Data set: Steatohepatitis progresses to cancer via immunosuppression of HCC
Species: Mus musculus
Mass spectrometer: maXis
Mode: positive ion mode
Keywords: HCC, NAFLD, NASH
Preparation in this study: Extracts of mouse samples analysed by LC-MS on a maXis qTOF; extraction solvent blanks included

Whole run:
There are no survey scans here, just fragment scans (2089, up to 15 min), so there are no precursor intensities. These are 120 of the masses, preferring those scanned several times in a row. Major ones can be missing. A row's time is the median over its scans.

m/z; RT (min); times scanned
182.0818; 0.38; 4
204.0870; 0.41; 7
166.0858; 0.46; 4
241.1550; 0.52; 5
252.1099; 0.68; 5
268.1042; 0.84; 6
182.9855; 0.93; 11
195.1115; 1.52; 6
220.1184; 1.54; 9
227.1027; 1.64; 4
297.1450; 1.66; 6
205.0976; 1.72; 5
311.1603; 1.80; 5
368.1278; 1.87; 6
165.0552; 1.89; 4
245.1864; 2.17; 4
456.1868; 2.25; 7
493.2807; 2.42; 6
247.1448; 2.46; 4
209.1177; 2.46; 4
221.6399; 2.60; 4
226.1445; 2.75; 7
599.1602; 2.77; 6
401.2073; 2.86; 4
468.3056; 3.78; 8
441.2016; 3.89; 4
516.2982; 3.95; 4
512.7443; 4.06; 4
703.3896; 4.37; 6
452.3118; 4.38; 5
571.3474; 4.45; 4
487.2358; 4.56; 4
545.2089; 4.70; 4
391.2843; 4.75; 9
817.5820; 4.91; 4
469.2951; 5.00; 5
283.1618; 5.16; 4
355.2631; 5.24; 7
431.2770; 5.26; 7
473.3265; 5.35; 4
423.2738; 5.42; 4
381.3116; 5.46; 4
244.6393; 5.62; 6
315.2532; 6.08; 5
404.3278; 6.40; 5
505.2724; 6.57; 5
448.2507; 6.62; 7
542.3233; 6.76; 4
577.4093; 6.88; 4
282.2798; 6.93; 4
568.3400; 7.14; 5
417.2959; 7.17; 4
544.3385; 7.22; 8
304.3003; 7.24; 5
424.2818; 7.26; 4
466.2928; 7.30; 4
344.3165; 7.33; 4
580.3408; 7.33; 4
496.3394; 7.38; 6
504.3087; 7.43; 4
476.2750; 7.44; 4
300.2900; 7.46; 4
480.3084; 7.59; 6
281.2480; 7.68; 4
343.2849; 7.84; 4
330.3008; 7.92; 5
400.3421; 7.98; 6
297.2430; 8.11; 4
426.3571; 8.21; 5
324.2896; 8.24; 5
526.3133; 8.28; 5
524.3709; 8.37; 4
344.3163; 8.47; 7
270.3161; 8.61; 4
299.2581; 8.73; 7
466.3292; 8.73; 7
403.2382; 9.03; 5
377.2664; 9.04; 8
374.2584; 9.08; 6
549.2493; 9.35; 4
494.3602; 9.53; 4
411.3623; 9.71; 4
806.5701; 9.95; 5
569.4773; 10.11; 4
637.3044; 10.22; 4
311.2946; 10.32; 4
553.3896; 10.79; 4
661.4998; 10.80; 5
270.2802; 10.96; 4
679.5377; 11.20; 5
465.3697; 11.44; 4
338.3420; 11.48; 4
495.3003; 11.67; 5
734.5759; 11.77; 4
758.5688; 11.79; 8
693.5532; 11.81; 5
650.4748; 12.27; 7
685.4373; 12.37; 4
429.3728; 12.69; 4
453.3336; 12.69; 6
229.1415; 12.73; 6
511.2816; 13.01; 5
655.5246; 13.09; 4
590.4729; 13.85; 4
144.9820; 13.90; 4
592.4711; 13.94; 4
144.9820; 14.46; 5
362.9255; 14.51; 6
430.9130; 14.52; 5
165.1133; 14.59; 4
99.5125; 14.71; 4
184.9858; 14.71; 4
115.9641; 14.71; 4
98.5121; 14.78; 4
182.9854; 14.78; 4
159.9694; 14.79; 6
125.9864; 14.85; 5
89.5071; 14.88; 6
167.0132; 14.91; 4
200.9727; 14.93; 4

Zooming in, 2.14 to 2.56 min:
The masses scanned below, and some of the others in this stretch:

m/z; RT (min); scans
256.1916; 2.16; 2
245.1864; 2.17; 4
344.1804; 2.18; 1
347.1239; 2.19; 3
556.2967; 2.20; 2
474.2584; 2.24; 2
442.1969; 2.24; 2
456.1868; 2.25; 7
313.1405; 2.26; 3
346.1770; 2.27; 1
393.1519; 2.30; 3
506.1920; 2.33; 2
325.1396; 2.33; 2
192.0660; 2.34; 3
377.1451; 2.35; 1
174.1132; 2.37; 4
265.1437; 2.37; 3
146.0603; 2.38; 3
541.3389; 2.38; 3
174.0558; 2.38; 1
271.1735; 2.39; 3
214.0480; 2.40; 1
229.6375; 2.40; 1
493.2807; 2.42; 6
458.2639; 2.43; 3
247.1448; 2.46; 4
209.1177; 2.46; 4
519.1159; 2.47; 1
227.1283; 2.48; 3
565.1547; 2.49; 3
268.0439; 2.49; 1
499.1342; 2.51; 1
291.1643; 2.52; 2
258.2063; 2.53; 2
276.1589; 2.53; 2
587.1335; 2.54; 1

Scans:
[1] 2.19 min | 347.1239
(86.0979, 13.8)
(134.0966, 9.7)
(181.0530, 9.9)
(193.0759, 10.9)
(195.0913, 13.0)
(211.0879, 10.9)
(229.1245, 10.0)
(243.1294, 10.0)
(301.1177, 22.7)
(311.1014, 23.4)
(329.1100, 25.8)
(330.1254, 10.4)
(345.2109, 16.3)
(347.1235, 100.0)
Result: Best ion formula, uncertain: C17H19N2O6+. Confidence 0.68.
Annotated peaks: 347.1235 C17H19N2O6+ precursor; 329.1100 C17H17N2O5+ loss of H2O; 311.1014 C17H15N2O4+ loss of 2 H2O; 301.1177 C16H17N2O4+ loss of CH2O2; 229.1245 C15H17O2+; 211.0879 C13H11N2O+; 195.0913 C13H11N2+; 193.0759 C13H9N2+; 134.0966 C9H12N+; 86.0979 C5H12N+
Possible structures for C17H18N2O6 [M+H]+ (probability): Nifedipine, COC(=O)C1=C(C)NC(C)=C(C(=O)OC)C1c1ccccc1[N+](=O)[O-], p=0.26; something else, p=0.74

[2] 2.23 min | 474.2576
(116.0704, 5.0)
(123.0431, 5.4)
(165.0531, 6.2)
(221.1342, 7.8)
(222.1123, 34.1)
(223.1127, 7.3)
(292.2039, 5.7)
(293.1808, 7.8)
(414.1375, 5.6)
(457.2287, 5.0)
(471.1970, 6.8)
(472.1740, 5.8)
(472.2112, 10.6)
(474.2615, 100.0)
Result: Mass differences fit NH3 to 457.2287. Small ions: 116.0704 C5H10NO2+.

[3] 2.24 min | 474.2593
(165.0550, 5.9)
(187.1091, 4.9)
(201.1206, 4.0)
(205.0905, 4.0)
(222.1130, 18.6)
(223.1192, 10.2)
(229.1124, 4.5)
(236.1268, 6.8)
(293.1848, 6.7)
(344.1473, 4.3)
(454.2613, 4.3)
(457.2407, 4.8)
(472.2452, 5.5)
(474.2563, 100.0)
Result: Best ion formula, uncertain: C20H36N5O8+. A better scan would help confirm this. Confidence 0.64.
Annotated peaks: 474.2563 C20H36N5O8+ precursor; 236.1268 C13H18NO3+; 229.1124 C5H17N4O6+; 222.1130 C12H16NO3+; 187.1091 C8H15N2O3+; 165.0550 C9H9O3+

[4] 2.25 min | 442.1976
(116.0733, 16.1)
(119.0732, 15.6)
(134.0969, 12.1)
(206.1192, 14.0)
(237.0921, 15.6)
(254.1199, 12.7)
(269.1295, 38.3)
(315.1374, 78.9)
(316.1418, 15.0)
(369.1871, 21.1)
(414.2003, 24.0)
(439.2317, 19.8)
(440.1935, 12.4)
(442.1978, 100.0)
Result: Ion C23H28N3O6+, likely [M+H]+ of C23H27N3O6; structure open. A better scan would help confirm this. Confidence 0.76.
Annotated peaks: 442.1978 C23H28N3O6+ precursor; 414.2003 C22H28N3O5+ loss of CO; 315.1374 C22H19O2+; 254.1199 C16H16NO2+; 237.0921 C16H13O2+; 206.1192 C12H16NO2+; 134.0969 C9H12N+
Possible structures for C23H27N3O6 [M+H]+ (probability): CC(C)C1NC(=O)C(N)Cc2ccc(O)c(c2)Oc2ccc(cc2)CC(C(=O)O)NC1=O (in silico), p=0.12; something else, p=0.88

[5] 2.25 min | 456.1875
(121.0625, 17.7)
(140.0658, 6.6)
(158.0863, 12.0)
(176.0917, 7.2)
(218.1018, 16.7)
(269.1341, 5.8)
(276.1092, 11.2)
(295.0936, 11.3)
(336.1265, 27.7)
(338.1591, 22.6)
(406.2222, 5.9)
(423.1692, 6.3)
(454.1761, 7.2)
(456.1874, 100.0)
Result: Not annotated.

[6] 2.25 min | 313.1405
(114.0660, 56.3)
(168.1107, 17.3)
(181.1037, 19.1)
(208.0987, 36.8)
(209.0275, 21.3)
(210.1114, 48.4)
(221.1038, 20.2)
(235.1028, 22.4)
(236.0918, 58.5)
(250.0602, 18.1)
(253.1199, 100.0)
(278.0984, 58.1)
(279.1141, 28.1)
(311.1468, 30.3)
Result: Best ion formula, uncertain: C14H21N2O6+. A better scan would help confirm this. Confidence 0.78.
Annotated peaks: 253.1199 C12H17N2O4+ loss of C2H4O2; 236.0918 C12H14NO4+ loss of C2H7NO2; 210.1114 C11H16NO3+; 208.0987 C11H14NO3+

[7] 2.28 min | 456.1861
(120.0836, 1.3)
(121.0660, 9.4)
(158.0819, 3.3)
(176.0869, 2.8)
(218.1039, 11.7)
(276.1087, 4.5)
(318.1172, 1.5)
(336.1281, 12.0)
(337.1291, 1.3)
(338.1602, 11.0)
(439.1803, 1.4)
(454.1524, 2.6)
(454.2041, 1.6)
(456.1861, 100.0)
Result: Formula candidates: C22H34NO5S2+ 0.12.

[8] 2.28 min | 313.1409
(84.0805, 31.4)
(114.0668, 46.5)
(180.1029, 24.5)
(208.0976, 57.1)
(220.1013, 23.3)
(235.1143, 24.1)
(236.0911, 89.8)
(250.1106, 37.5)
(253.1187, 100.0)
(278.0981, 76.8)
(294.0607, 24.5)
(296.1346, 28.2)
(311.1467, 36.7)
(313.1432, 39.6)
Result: Best ion formula, uncertain: C14H21N2O6+. A better scan would help confirm this. Confidence 0.74.
Annotated peaks: 253.1187 C12H17N2O4+ loss of C2H4O2; 236.0911 C12H14NO4+ loss of C2H7NO2; 208.0976 C11H14NO3+; 180.1029 C10H14NO2+; 84.0805 C5H10N+

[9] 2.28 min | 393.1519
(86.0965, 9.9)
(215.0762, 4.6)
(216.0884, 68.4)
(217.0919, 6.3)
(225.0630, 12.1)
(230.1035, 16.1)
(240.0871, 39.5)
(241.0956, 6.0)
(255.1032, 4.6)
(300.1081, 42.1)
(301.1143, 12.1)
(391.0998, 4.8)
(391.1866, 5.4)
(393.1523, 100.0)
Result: Tentatively COC(=O)NC(C(=O)OC)C(O)Cc1c(C)nc2n(C)c3nc[nH]c3c(=O)n12 (C16H20N6O6, [M+H]+). Confidence 0.61.
Annotated peaks: 393.1523 C16H21N6O6+ precursor; 300.1081 C14H14N5O3+ loss of C2H7NO3; 241.0956 C14H13N2O2+; 215.0762 C7H11N4O4+; 86.0965 C5H12N+
Possible structures for C16H20N6O6 [M+H]+ (probability): COC(=O)NC(C(=O)OC)C(O)Cc1c(C)nc2n(C)c3nc[nH]c3c(=O)n12, p=0.61; COC(=O)NC(CC(O)c1c(C)nc2n(C)c3nc[nH]c3c(=O)n12)C(=O)OC (in silico), p=0.03; something else, p=0.36

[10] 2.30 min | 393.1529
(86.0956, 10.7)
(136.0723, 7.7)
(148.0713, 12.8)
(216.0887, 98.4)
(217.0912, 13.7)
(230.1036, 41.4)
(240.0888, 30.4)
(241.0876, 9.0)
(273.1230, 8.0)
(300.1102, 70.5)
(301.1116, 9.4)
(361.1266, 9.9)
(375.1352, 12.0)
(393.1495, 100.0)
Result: Tentatively COC(=O)NC(C(=O)OC)C(O)Cc1c(C)nc2n(C)c3nc[nH]c3c(=O)n12 (C16H20N6O6, [M+H]+). Confidence 0.61.
Annotated peaks: 393.1495 C16H21N6O6+ precursor; 361.1266 C15H17N6O5+ loss of CH4O; 300.1102 C14H14N5O3+ loss of C2H7NO3; 148.0713 C4H10N3O3+; 136.0723 C3H10N3O3+; 86.0956 C5H12N+
Possible structures for C16H20N6O6 [M+H]+ (probability): COC(=O)NC(C(=O)OC)C(O)Cc1c(C)nc2n(C)c3nc[nH]c3c(=O)n12, p=0.61; COC(=O)NC(CC(O)c1c(C)nc2n(C)c3nc[nH]c3c(=O)n12)C(=O)OC (in silico), p=0.03; something else, p=0.36

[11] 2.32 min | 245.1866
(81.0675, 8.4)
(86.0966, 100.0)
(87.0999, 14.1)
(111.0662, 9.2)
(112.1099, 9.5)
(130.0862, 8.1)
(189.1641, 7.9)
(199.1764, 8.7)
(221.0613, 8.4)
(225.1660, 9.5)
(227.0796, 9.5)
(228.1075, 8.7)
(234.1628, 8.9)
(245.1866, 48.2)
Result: [M+H]+ of C12H24N2O3; a weak lead is Leucylleucine, CC(C)CC(N)C(=O)NC(CC(C)C)C(=O)O or something close to it. Confidence 0.56. Likely class: Carboxylic acids and derivatives.
Annotated peaks: 245.1866 C12H25N2O3+ precursor; 130.0862 C6H12NO2+; 86.0966 C5H12N+
Possible structures for C12H24N2O3 [M+H]+ (probability): Leucylleucine, CC(C)CC(N)C(=O)NC(CC(C)C)C(=O)O, p=0.10; H-Leu-Ile-OH, CCC(C)C(NC(=O)C(N)CC(C)C)C(=O)O, p=0.09; 2-(2-aminohexanoylamino)-4-methylpentanoic acid, CCCCC(N)C(=O)NC(CC(C)C)C(=O)O, p=0.06; something else, p=0.75

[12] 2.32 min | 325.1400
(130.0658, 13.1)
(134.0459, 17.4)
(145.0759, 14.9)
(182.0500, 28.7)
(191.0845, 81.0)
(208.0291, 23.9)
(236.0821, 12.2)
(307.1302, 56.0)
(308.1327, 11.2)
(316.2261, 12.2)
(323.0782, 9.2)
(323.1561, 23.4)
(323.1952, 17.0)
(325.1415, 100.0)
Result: Best ion formula, uncertain: C15H21N2O6+.

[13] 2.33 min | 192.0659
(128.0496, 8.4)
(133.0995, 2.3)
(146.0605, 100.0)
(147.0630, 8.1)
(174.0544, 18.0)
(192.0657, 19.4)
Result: Likely (2-oxo-2,3-dihydro-1H-indol-3-yl)acetic acid, O=C(O)CC1C(O)=Nc2ccccc21 (C10H9NO3, [M+H]+). Confidence 0.78. Likely class: Indoles and derivatives.
Annotated peaks: 192.0657 C10H10NO3+ precursor; 174.0544 C10H8NO2+ loss of H2O; 146.0605 C9H8NO+ loss of CH2O2; 128.0496 C9H6N+ loss of CH2O2 + H2O
Possible structures for C10H9NO3 [M+H]+ (probability): (2-oxo-2,3-dihydro-1H-indol-3-yl)acetic acid, O=C(O)CC1C(O)=Nc2ccccc21, p=0.78; 4-hydroxy-1,2-dihydroquinoline-2-carboxylic acid, O=C(O)C1C=C(O)c2ccccc2N1, p=0.03; something else, p=0.19

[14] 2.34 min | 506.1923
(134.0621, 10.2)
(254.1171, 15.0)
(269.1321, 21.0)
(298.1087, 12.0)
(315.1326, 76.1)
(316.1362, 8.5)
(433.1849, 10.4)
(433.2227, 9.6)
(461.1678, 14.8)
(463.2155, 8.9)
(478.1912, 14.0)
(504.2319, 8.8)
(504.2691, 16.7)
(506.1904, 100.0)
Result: Ion C27H28N3O7+, likely [M+H]+ of C27H27N3O7; structure open. Confidence 0.92. Likely class: Carboxylic acids and derivatives. A better scan would help confirm this.
Annotated peaks: 506.1904 C27H28N3O7+ precursor; 461.1678 C26H25N2O6+ loss of CH3NO; 315.1326 C17H19N2O4+; 298.1087 C17H16NO4+; 254.1171 C16H16NO2+
Possible structures for C27H27N3O7 [M+H]+ (probability): NC1Cc2ccc(O)c(c2)Oc2ccc(cc2)CC(C(=O)O)NC(=O)C(Cc2ccc(O)cc2)NC1=O (in silico), p=0.13; something else, p=0.87

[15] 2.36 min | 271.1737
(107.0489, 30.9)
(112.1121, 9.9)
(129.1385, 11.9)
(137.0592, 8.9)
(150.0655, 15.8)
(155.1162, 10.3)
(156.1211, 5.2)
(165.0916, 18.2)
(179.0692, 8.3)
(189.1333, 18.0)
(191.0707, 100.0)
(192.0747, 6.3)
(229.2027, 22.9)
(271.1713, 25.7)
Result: Small ions: 129.1385 C7H17N2+, 112.1121 C7H14N+.

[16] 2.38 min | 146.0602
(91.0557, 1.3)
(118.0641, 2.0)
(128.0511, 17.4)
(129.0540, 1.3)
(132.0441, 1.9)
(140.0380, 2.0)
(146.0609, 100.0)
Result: Composition C9H8NO+; not identified further. A better scan would help confirm this.

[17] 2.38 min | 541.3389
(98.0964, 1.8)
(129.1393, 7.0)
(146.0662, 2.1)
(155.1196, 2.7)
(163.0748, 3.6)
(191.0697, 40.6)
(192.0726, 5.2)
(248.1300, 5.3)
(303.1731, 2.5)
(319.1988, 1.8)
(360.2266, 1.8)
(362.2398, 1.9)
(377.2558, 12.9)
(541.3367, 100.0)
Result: Ion C30H45N4O5+, likely [M+H]+ of C30H44N4O5; structure open. Confidence 0.85.
Annotated peaks: 541.3367 C30H45N4O5+ precursor; 362.2398 C20H32N3O3+; 360.2266 C20H30N3O3+; 191.0697 C11H11O3+; 163.0748 C10H11O2+; 129.1393 C7H17N2+; 98.0964 C6H12N+

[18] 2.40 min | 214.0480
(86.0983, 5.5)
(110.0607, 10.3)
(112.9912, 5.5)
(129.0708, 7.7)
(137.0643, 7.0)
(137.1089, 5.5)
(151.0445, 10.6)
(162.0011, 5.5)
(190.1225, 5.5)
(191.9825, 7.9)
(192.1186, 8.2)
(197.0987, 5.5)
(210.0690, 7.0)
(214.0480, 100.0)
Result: Elutes with scan 13, and together they fit one molecule, C10H9NO3, as [M+H]+ there and [M+Na]+ here. The ion is then C10H9NNaO3+.

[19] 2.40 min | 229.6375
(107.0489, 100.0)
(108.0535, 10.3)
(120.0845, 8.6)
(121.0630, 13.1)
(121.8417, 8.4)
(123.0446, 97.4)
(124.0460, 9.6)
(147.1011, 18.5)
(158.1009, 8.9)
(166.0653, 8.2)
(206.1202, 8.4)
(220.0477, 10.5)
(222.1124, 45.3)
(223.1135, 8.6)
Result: Unknown.

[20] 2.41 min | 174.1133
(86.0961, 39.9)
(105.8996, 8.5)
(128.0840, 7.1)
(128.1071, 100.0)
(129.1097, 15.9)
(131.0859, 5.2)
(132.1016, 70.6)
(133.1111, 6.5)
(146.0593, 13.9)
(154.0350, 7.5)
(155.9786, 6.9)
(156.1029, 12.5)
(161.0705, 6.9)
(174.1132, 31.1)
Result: [M+H]+ of C8H15NO3; a weak lead is N-acetyl-l-leucine, CC(=O)NC(CC(C)C)C(=O)O or something close to it. A better scan would help confirm this. Confidence 0.51.
Annotated peaks: 174.1132 C8H16NO3+ precursor; 156.1029 C8H14NO2+ loss of H2O; 132.1016 C6H14NO2+ loss of C2H2O; 128.1071 C7H14NO+ loss of CH2O2; 86.0961 C5H12N+ loss of C3H4O3

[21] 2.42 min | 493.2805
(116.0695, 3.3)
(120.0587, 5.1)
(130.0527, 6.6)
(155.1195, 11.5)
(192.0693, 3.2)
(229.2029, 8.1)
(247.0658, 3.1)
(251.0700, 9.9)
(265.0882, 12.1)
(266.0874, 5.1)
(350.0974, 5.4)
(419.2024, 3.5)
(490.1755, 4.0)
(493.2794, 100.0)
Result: Small ions: 155.1195 C8H15N2O+, 116.0695 C5H10NO2+.

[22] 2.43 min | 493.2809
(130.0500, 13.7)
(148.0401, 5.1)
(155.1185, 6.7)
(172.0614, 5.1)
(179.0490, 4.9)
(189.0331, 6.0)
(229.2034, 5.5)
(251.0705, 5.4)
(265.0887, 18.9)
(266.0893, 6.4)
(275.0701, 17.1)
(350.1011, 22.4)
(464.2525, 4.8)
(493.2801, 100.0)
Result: Formula candidates: C28H37N4O4+ 0.32.

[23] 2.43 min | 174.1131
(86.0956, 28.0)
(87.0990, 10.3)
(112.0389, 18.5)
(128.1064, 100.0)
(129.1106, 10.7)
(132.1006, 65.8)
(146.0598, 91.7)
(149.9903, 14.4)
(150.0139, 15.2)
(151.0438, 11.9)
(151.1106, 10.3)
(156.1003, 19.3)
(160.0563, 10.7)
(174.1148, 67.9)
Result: Mass differences fit CH2O2 to 128.1064. Small ions: 86.0956 C5H12N+.

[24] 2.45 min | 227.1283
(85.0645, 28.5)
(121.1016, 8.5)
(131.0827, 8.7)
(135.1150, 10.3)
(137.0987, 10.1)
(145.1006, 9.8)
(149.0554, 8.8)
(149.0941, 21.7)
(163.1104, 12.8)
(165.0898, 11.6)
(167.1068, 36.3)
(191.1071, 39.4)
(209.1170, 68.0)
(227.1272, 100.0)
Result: [M+H]+ of C12H18O4; a weak lead is 12-hydroxyjasmonic acid, O=C(O)CC1CCC(=O)C1CC=CCCO or something close to it. Confidence 0.68.
Annotated peaks: 227.1272 C12H19O4+ precursor; 209.1170 C12H17O3+ loss of H2O; 191.1071 C12H15O2+ loss of 2 H2O; 167.1068 C10H15O2+ loss of C2H4O2; 165.0898 C10H13O2+ loss of C2H6O2; 163.1104 C11H15O+ loss of CH2O2 + H2O; 145.1006 C11H13+; 135.1150 C10H15+ loss of C2H4O4; 121.1016 C9H13+; 85.0645 C5H9O+
Possible structures for C12H18O4 [M+H]+ (probability): 12-hydroxyjasmonic acid, O=C(O)CC1CCC(=O)C1CC=CCCO, p=0.44; 4'-hydroxyjasmonic acid, CC(O)C=CCC1C(=O)CCC1CC(=O)O, p=0.03; something else, p=0.53

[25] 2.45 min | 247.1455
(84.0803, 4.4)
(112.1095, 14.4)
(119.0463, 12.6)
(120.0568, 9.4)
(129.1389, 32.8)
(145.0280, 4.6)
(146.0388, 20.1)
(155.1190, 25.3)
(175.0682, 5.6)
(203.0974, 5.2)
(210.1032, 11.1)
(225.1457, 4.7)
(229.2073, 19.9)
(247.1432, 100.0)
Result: Small ions: 129.1389 C7H17N2+, 84.0803 C5H10N+.

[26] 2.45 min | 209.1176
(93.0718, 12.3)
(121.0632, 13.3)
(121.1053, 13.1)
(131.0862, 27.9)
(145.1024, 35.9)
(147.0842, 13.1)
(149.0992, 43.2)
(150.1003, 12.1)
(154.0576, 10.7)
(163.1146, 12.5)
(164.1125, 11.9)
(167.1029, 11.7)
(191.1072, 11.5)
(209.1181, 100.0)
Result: Elutes with scan 24, and the two masses fit one molecule, C12H18O4, as [M+H]+ there and [M+H-H2O]+ here. Going by this scan only: Mass differences fit H2O to 191.1072, CH2O2 + H2O to 145.1024.

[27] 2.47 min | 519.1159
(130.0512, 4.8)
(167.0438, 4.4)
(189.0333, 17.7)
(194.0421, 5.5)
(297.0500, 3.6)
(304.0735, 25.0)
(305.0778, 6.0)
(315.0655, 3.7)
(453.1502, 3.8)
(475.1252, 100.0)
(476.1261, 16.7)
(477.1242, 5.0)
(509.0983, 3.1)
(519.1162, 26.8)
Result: Best ion formula, uncertain: C20H24N4NaO9S+. This ion alone may not settle the call. Confidence 0.68.
Annotated peaks: 519.1162 C20H24N4NaO9S+ precursor; 475.1252 C19H24N4NaO7S+ loss of CO2; 130.0512 C5H8NO3+

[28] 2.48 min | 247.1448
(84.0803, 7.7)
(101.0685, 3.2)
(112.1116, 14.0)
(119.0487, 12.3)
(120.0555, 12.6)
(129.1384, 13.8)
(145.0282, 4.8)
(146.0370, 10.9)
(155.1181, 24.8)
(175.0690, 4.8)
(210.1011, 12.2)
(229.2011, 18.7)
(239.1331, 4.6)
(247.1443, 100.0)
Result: Small ions: 129.1384 C7H17N2+, 112.1116 C7H14N+, 84.0803 C5H10N+.

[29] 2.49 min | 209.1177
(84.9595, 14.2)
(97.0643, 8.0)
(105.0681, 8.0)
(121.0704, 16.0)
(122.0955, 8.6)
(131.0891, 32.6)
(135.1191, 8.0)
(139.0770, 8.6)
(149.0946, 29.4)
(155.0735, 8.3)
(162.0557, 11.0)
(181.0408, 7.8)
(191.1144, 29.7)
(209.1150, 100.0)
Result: Appears at about the same time as scan 24, and together they fit one molecule, C12H18O4, as [M+H]+ there and [M+H-H2O]+ here. The ion is then C12H17O3+.

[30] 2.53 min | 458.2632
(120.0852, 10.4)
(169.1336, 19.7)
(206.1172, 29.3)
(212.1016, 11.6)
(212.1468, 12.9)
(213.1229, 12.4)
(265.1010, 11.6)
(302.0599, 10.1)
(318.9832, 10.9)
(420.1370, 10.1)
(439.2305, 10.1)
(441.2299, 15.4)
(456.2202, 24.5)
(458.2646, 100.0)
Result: Composition C25H36N3O5+; not identified further. A better scan would help confirm this.

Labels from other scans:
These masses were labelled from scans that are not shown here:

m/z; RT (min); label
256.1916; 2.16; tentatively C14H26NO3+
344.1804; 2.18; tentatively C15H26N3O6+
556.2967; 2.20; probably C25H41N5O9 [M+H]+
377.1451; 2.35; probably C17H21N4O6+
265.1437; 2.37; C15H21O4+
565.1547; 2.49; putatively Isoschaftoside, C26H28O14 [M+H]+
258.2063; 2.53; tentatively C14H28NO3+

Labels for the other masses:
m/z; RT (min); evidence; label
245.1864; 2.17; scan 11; tentatively Leucylleucine or an isomer, C12H24N2O3 [M+H]+
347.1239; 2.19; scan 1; tentatively C17H19N2O6+
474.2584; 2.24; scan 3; tentatively C20H36N5O8+
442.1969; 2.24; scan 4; probably C23H27N3O6 [M+H]+
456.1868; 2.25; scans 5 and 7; unlabelled
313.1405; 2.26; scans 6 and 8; tentatively C14H21N2O6+
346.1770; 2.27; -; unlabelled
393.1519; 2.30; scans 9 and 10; tentatively COC(=O)NC(C(=O)OC)C(O)Cc1c(C)nc2n(C)c3nc[nH]c3c(=O)n12, C16H20N6O6 [M+H]+
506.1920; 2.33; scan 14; probably C27H27N3O7 [M+H]+
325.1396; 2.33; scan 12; tentatively C15H21N2O6+
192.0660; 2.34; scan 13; likely (2-oxo-2,3-dihydro-1H-indol-3-yl)acetic acid, C10H9NO3 [M+H]+
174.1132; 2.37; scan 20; tentatively N-acetyl-l-leucine or an isomer, C8H15NO3 [M+H]+
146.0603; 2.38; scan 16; probably C9H8NO+
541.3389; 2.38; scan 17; probably C30H44N4O5 [M+H]+
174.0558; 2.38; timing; probably [M+H-H2O]+ of the molecule that gives 192.0660 (likely (2-oxo-2,3-dihydro-1H-indol-3-yl)acetic acid)
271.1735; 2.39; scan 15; unlabelled
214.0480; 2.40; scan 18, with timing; probably [M+Na]+ of the molecule that gives 192.0660 (likely (2-oxo-2,3-dihydro-1H-indol-3-yl)acetic acid)
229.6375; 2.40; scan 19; unlabelled
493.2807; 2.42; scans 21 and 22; unlabelled
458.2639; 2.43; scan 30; probably C25H36N3O5+
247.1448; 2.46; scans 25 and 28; unlabelled
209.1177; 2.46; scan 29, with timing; probably [M+H-H2O]+ of the molecule that gives 227.1283 (tentatively 12-hydroxyjasmonic acid or an isomer)
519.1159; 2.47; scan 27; tentatively C20H24N4NaO9S+
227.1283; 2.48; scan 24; tentatively 12-hydroxyjasmonic acid or an isomer, C12H18O4 [M+H]+
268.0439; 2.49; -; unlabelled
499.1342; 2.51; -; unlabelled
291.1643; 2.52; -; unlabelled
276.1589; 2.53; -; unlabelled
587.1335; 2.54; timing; probably [M+Na]+ of the molecule that gives 565.1547 (putatively Isoschaftoside)

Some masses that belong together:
- At 2.34 min, 3 masses probably come from one molecule, likely (2-oxo-2,3-dihydro-1H-indol-3-yl)acetic acid (C10H9NO3): 192.0660 [M+H]+, 214.0480 [M+Na]+ and 174.0558 [M+H-H2O]+.
- At 2.48 min, 2 masses probably come from one molecule, tentatively 12-hydroxyjasmonic acid or an isomer (C12H18O4): 227.1283 [M+H]+ and 209.1177 [M+H-H2O]+.
- At 2.49 min, 2 masses probably come from one molecule, putatively Isoschaftoside (C26H28O14): 565.1547 [M+H]+ and 587.1335 [M+Na]+.